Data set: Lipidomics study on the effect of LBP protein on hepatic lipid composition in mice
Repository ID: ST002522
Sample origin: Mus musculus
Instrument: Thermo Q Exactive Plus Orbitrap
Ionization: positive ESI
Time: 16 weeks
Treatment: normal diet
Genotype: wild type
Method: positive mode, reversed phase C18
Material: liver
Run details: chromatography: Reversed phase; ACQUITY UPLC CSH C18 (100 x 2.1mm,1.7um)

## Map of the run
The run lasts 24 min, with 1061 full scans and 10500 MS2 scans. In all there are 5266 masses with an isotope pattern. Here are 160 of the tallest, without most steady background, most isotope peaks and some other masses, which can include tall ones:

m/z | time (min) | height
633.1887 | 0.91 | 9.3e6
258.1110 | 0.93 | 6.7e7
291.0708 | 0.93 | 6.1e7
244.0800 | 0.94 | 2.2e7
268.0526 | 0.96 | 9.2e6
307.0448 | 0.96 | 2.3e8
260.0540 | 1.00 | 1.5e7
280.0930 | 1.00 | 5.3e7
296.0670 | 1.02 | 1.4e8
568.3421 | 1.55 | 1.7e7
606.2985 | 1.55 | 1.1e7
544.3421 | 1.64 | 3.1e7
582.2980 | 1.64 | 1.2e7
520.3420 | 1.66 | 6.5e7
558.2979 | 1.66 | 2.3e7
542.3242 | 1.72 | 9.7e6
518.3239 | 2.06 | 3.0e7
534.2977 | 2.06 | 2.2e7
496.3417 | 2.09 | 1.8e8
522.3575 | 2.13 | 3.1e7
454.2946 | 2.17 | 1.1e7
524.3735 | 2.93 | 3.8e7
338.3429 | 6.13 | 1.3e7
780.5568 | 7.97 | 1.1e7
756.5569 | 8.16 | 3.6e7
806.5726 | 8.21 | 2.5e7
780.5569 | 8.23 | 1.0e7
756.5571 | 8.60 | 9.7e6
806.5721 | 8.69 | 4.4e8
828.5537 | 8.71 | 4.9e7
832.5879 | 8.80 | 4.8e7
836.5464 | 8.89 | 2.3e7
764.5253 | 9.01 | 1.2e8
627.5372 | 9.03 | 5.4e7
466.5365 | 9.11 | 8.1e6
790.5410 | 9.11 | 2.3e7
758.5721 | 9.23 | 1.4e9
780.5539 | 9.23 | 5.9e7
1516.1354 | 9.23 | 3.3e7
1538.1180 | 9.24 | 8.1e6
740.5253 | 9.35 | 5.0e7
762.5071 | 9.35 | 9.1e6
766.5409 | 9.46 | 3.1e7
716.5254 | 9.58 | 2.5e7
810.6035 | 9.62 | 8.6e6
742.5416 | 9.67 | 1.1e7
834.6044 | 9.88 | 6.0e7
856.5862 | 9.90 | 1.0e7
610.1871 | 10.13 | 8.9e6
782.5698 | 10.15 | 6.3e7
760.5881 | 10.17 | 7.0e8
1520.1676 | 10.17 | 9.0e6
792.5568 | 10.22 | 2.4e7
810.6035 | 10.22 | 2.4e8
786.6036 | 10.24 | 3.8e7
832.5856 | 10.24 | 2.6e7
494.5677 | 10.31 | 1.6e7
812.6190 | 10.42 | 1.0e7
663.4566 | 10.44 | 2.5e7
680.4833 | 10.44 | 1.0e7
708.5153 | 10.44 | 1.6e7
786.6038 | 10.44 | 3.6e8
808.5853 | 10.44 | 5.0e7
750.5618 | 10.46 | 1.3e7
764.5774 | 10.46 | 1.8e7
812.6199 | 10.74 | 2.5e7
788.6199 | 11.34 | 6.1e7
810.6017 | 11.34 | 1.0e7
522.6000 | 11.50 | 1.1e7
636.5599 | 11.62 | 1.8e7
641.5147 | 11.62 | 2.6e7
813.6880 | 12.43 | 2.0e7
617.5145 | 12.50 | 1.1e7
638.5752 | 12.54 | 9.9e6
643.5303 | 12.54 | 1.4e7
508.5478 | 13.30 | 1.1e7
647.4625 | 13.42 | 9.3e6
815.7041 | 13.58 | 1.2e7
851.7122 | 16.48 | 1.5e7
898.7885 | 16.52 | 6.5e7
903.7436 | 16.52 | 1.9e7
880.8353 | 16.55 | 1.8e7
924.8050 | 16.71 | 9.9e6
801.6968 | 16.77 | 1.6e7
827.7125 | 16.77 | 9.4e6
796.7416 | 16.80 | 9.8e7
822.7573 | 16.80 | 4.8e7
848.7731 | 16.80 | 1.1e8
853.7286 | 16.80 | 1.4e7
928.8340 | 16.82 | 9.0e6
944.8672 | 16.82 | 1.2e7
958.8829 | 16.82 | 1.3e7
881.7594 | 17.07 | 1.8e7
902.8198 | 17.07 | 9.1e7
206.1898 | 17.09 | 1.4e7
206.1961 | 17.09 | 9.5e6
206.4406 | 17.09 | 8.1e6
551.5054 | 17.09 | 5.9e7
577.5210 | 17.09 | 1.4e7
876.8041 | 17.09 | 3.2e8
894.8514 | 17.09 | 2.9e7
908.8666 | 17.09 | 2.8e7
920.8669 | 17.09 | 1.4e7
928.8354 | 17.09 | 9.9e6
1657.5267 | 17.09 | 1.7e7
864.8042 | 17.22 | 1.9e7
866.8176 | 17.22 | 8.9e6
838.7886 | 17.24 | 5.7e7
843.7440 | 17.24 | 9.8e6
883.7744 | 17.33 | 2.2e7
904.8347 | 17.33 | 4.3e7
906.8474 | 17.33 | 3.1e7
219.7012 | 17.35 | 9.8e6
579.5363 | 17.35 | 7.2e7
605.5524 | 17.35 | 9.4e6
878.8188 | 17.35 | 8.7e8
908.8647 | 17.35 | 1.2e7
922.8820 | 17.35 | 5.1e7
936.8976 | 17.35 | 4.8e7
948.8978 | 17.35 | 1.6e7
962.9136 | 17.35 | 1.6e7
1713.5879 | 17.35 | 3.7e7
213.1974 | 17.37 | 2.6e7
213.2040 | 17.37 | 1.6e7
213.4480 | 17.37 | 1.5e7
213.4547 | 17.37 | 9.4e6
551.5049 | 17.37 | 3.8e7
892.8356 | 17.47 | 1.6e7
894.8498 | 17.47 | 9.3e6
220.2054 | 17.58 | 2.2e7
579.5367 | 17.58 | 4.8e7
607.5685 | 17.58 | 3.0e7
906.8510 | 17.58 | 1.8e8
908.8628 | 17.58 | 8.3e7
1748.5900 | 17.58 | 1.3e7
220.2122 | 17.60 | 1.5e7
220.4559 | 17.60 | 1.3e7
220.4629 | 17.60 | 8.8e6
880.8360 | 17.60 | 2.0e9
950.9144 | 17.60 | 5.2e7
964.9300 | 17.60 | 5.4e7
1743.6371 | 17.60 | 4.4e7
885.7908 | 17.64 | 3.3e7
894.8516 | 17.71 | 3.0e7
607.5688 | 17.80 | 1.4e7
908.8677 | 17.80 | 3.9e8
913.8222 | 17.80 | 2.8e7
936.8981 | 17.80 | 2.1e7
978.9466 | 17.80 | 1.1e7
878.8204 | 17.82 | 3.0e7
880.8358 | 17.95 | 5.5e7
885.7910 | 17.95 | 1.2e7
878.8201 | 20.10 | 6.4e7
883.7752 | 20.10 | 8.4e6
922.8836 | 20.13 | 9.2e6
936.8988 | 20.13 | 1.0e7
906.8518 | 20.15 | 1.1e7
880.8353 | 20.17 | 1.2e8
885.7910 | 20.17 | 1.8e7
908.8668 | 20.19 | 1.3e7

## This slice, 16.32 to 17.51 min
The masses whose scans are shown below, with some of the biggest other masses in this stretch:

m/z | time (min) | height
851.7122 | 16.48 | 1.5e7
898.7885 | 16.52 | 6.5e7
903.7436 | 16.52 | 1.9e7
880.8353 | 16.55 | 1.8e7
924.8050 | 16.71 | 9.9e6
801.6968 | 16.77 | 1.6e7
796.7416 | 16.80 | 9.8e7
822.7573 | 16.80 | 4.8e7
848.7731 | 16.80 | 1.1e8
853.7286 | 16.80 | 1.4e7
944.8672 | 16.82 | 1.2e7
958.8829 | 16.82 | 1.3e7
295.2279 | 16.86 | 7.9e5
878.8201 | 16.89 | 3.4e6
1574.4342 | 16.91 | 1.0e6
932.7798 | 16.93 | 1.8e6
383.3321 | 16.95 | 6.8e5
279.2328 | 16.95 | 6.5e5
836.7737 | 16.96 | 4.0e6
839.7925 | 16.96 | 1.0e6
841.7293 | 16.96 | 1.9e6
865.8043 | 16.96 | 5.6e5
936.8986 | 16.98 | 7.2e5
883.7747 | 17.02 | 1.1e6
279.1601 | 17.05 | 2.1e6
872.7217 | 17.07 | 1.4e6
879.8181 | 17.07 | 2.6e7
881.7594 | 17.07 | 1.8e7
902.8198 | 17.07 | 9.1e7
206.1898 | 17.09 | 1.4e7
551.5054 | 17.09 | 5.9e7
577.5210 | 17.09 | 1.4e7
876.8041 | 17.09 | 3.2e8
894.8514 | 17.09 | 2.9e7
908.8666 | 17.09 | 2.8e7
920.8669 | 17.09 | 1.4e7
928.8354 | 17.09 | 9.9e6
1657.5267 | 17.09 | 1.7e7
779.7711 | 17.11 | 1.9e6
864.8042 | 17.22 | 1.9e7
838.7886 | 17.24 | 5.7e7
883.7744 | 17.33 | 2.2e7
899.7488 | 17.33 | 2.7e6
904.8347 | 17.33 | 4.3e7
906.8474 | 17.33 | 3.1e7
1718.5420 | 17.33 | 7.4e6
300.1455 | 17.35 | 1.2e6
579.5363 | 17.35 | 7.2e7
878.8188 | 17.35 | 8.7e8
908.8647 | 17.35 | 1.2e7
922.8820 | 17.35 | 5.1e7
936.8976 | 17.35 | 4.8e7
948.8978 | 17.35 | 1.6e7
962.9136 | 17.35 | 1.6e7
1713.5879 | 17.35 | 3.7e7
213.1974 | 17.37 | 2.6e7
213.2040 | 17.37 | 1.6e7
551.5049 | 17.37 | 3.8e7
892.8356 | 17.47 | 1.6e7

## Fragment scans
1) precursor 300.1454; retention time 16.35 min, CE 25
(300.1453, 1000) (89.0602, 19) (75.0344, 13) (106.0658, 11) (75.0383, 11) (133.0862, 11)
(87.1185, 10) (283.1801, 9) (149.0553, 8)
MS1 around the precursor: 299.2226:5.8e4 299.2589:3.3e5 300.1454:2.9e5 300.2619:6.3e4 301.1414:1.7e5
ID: Ion formula probably C14H22NO6+. The call may need more than this one scan. Estimated probability 0.63.

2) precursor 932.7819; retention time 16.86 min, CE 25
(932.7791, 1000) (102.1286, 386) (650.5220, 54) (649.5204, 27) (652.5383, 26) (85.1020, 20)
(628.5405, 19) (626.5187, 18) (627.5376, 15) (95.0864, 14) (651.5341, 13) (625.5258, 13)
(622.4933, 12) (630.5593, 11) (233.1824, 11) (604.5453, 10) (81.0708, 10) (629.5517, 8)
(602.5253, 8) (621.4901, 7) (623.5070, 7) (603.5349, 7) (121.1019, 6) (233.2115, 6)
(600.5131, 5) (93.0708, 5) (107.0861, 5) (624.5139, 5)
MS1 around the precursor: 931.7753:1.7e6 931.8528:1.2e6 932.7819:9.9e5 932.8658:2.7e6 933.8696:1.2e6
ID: The ion is C59H104NaO6+. What was isolated is the M+1 isotope of that ion. The spectrum may be mixed.

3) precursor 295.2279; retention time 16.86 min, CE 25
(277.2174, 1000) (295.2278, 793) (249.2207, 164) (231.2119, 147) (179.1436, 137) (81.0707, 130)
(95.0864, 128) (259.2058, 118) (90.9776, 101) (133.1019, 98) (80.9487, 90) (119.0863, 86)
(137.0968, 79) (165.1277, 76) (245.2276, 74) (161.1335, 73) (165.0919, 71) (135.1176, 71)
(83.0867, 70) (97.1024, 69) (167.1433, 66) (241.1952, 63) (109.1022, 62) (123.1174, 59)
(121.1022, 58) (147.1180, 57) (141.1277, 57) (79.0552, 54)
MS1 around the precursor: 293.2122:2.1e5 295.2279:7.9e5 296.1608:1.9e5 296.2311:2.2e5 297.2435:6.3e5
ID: The ion is C18H31O3+. Estimated probability 1.00.

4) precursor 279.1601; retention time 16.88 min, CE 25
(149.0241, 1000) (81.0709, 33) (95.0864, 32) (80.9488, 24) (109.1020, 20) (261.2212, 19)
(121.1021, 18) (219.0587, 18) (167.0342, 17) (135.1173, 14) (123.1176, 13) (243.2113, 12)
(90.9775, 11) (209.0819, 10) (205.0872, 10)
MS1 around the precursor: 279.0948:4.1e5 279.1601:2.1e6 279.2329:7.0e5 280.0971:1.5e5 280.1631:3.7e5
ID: The ion is C16H23O4+. Estimated probability 1.00.

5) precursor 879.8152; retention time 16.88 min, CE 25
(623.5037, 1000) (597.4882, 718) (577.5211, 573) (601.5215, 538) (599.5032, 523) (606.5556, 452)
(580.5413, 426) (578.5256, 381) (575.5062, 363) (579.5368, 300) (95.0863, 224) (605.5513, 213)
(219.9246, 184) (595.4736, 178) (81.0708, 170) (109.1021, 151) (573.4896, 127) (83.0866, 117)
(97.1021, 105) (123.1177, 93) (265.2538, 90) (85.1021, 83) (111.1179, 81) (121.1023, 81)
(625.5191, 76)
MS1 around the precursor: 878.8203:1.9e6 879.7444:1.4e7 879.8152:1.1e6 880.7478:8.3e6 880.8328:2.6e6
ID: The ion is C54H107N2O6+. Another ion of the same compound would help confirm this. Estimated probability 0.95. The spectrum may be mixed.

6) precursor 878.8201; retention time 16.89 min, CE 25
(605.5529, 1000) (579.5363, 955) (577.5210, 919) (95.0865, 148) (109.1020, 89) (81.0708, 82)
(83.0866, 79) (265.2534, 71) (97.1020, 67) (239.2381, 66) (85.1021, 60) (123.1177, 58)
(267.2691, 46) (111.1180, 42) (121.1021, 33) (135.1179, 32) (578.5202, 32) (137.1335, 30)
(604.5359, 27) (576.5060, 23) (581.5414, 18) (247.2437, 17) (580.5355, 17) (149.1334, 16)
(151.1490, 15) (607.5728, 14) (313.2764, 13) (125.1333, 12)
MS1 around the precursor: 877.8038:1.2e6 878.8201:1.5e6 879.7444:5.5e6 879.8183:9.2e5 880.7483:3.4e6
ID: [M+NH4]+ of TG 52:1, C55H104O6 (rule-based lipid annotation).

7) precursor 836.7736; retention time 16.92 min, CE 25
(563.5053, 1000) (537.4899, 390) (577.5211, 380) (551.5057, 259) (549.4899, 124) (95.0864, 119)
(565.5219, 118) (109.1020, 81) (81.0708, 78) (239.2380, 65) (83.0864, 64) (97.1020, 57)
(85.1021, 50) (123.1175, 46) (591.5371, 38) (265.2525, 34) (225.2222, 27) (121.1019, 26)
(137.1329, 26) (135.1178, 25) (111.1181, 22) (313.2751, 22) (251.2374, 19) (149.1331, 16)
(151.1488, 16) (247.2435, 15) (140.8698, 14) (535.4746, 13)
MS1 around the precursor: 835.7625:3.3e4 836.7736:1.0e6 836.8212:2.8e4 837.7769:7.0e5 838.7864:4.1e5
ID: triacylglycerol; TG 49:1; C52H98O6; [M+NH4]+.

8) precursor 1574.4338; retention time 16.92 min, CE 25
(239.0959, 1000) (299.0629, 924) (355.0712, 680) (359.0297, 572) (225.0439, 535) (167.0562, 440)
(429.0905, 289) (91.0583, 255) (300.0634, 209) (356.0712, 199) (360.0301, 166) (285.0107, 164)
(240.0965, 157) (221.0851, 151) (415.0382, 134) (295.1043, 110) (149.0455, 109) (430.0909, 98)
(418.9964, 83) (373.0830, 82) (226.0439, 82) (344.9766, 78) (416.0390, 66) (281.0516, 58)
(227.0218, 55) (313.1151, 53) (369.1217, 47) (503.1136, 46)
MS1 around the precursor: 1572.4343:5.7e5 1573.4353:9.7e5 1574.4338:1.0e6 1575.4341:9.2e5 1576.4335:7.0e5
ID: Reads as siloxane background ion. Estimated probability 0.95.

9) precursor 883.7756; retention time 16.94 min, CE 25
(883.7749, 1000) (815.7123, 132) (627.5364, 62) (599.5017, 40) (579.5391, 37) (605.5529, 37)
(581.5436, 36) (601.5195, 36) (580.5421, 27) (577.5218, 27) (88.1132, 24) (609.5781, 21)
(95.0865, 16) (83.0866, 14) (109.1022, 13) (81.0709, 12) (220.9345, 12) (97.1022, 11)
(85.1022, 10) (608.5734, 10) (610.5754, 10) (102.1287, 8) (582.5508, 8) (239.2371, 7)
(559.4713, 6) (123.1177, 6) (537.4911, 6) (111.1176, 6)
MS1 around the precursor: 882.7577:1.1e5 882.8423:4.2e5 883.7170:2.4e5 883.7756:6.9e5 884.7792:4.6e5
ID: Ion formula probably C55H104NaO6+.

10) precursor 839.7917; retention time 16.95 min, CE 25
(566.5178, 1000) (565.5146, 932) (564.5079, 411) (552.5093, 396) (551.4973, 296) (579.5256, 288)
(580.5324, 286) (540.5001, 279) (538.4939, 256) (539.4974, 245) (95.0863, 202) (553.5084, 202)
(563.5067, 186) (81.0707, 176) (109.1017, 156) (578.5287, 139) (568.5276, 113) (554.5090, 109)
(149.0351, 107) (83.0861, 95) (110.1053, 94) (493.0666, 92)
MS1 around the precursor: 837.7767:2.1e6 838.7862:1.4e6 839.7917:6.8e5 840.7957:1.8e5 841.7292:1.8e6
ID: The ion is C52H104NO6+. What was isolated is the M+1 isotope of that ion.

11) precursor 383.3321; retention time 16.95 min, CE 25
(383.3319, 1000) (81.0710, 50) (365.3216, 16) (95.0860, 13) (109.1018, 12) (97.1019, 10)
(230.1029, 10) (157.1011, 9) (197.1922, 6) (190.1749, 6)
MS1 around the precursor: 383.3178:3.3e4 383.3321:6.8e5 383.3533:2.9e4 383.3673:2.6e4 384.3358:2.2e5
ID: The ion is C27H43O+. Estimated probability 1.00. Class: Steroids and steroid derivatives.
Candidates, with the chance of each: 3,5-cholestadien-7-one, CC(C)CCCC(C)C1CCC2C3C(=O)C=C4C=CCCC4(C)C3CCC12C as [M+H]+, p=0.48 | CC(C)CCCC(C)C1CCC2C3=CC=C4CC(=O)CCC4(C)C3CCC21C as [M+H]+, p=0.14 | 7-Oxocholesterol, CC(C)CCCC(C)C1CCC2C3C(=O)C=C4CC(O)CCC4(C)C3CCC12C as [M+H-H2O]+, p=0.07 | CC(C)CCCC(C)C1CCC2C3C(C=O)=C4C=CCCC4(C)C3CCC12C as [M+H]+, p=0.04 | other, p=0.27

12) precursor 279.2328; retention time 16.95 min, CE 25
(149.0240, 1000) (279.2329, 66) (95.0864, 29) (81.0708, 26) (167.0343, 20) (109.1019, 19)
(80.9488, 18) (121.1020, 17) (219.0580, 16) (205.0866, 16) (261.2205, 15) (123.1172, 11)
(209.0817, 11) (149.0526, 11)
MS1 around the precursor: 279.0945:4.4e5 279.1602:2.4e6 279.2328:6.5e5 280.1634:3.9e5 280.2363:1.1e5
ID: The ion is C18H31O2+. This scan alone may not settle the call. Some main peaks are unassigned, so the spectrum may be mixed. The spectrum may be mixed.

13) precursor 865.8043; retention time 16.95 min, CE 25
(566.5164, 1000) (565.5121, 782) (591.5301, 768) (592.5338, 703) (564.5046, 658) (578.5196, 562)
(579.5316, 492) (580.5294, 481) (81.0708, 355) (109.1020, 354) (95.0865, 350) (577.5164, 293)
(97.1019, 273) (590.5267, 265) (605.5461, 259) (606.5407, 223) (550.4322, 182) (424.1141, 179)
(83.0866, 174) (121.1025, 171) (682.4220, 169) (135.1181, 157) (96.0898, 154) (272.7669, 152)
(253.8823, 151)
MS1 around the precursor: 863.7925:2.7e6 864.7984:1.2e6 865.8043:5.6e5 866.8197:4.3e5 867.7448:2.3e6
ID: Ion formula probably C56H106NaO4+. Another ion of the same compound would help confirm this.

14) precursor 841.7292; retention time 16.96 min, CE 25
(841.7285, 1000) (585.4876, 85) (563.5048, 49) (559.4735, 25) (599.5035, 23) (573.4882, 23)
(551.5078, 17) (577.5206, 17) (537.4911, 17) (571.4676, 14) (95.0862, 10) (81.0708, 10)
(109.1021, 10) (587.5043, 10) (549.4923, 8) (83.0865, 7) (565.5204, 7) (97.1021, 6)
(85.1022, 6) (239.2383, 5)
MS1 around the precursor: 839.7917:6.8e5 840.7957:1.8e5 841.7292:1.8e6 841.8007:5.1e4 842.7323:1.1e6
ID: Comes out with scan 7, and the two masses fit one molecule, C52H98O6, as [M+NH4]+ there and [M+Na]+ here. So this ion is probably C52H98NaO6+.

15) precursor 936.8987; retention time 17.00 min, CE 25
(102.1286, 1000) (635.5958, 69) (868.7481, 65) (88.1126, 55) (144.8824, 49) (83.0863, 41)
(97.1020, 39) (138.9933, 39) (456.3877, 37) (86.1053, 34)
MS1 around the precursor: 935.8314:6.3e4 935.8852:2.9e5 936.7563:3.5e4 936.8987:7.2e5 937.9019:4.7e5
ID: Ion formula probably C59H118NO6+. Estimated probability 0.86. Class: Glycerolipids.

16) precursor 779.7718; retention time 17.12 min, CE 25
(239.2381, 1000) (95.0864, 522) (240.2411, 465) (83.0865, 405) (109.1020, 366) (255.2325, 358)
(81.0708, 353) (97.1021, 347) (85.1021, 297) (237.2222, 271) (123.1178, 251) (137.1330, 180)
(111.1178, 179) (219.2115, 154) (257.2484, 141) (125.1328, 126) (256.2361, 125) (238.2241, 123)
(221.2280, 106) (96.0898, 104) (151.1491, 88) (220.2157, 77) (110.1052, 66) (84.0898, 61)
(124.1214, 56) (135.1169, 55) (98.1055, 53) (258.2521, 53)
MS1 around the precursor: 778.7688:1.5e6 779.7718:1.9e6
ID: Ion C50H100NO4+, likely [M+NH4]+ of C50H96O4; structure open. What was isolated is the M+1 isotope of that ion. Estimated probability 0.73.

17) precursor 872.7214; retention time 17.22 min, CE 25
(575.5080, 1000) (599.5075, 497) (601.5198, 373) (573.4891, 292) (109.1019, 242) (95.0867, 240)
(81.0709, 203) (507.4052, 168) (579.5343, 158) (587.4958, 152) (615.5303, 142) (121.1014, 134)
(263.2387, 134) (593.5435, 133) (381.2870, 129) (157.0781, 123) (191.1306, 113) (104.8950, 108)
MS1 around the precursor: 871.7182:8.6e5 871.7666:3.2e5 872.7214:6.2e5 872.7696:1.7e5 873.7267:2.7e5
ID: Small ions: 109.1019 C8H13+, 95.0867 C7H11+, 81.0709 C6H9+.

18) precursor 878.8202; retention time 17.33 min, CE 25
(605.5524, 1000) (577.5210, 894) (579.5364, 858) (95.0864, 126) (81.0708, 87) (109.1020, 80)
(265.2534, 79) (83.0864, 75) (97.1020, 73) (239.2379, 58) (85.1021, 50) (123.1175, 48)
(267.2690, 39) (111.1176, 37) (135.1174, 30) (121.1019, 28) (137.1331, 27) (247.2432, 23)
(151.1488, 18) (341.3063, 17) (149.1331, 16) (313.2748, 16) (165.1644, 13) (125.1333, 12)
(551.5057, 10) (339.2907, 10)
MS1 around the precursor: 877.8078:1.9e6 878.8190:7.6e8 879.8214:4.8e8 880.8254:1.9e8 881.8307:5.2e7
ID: [M+NH4]+ of TG 52:1, C55H104O6 (rule-based lipid annotation).

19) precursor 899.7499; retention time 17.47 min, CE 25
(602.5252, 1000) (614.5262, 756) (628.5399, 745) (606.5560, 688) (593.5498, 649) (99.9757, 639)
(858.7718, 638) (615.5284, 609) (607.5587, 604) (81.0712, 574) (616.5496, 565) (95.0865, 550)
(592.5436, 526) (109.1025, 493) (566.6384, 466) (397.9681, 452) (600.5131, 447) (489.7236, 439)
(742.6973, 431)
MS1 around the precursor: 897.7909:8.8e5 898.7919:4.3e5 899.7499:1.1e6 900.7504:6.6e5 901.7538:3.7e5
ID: Appears at about the same time as scan 18, and together they fit one molecule, C55H104O6, as [M+NH4]+ there and [M+K]+ here. So this ion is probably C55H104KO6+.

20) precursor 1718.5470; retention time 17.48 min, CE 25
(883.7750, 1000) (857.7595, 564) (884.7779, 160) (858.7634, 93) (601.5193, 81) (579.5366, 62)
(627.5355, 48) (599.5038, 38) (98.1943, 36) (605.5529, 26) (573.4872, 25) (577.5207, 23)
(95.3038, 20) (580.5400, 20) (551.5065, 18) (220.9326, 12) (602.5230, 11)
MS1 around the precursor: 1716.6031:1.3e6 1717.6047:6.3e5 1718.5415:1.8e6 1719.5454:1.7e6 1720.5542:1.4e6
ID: Ion formula probably C110H205O12+. Another ion of the same compound would help confirm this. Some main peaks are unassigned, so the spectrum may be mixed.

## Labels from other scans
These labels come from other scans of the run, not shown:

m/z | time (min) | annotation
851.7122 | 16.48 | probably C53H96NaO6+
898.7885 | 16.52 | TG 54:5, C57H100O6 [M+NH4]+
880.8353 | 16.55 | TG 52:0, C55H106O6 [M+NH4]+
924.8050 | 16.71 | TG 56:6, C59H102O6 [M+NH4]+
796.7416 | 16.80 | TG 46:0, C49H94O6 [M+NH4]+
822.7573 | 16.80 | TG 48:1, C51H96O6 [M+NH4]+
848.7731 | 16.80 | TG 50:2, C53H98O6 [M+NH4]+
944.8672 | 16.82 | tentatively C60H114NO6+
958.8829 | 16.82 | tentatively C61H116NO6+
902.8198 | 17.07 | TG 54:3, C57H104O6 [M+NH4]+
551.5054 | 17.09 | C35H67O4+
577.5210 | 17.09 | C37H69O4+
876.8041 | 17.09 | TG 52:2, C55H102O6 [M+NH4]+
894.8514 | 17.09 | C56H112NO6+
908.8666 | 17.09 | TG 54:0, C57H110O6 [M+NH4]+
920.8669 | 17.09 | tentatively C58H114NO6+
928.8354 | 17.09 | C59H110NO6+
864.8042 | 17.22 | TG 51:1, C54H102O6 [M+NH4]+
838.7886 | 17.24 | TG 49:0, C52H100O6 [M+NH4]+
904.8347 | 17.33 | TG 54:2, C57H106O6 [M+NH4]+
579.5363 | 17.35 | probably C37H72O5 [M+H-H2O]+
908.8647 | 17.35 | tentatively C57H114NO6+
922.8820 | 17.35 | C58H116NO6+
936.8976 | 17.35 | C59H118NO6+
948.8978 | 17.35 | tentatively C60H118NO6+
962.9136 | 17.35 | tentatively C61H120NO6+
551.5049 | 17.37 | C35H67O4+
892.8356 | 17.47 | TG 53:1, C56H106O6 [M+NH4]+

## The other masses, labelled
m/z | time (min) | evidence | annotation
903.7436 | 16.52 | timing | probably [M+Na]+ of the molecule that gives 898.7885 (TG 54:5)
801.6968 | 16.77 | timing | probably [M+Na]+ of the molecule that gives 796.7416 (TG 46:0)
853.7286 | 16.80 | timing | probably [M+Na]+ of the molecule that gives 848.7731 (TG 50:2)
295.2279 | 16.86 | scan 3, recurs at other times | C18H31O3+ (perhaps background, or a peak's tail)
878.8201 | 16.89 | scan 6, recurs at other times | TG 52:1, C55H104O6 [M+NH4]+ (perhaps background, or a peak's tail)
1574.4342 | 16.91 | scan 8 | probably a siloxane background ion
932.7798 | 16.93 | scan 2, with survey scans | probably an isotope peak of 931.7758
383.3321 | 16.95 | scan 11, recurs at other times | C27H43O+ (perhaps background, or a peak's tail)
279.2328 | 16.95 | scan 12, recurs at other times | probably C18H31O2+ (the spectrum may be mixed) (perhaps background, or a peak's tail)
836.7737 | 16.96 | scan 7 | TG 49:1, C52H98O6 [M+NH4]+
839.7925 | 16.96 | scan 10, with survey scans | probably an isotope peak of 838.7870
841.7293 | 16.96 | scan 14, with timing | probably [M+Na]+ of the molecule that gives 836.7737 (TG 49:1)
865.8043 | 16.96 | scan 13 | tentatively C56H106NaO4+
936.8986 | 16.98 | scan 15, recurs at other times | tentatively C59H118NO6+ (perhaps background, or a peak's tail)
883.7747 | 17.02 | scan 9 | tentatively C55H104NaO6+
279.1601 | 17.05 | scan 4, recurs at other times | C16H23O4+ (perhaps background, or a peak's tail)
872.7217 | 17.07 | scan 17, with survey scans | probably an isotope peak of 871.7183
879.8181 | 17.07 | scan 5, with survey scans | probably an isotope peak of 876.8041, and not the ion that its scan alone suggests
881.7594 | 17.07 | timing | probably [M+Na]+ of the molecule that gives 876.8041 (TG 52:2)
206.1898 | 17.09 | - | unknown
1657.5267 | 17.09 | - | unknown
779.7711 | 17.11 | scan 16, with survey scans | probably an isotope peak of 778.7681
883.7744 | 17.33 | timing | probably [M+Na]+ of the molecule that gives 878.8188 (TG 52:1)
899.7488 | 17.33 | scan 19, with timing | probably [M+K]+ of the molecule that gives 878.8188 (TG 52:1)
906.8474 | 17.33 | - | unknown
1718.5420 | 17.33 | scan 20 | tentatively C110H205O12+ (the spectrum may be mixed)
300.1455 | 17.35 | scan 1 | tentatively C14H22NO6+
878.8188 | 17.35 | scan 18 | TG 52:1, C55H104O6 [M+NH4]+
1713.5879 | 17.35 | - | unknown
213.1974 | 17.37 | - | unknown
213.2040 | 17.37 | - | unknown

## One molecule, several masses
- At 16.52 min, 2 masses probably come from one molecule, TG 54:5 (C57H100O6): 898.7885 [M+NH4]+ and 903.7436 [M+Na]+.
- At 16.80 min, 2 masses probably come from one molecule, TG 50:2 (C53H98O6): 848.7731 [M+NH4]+ and 853.7286 [M+Na]+.
- At 16.80 min, 2 masses probably come from one molecule, TG 46:0 (C49H94O6): 796.7416 [M+NH4]+ and 801.6968 [M+Na]+.
- At 16.96 min, 2 masses probably come from one molecule, TG 49:1 (C52H98O6): 836.7737 [M+NH4]+ and 841.7293 [M+Na]+.
- At 17.09 min, 2 masses probably come from one molecule, TG 52:2 (C55H102O6): 876.8041 [M+NH4]+ and 881.7594 [M+Na]+.
- At 17.35 min, 3 masses probably come from one molecule, TG 52:1 (C55H104O6): 878.8188 [M+NH4]+, 883.7744 [M+Na]+ and 899.7488 [M+K]+.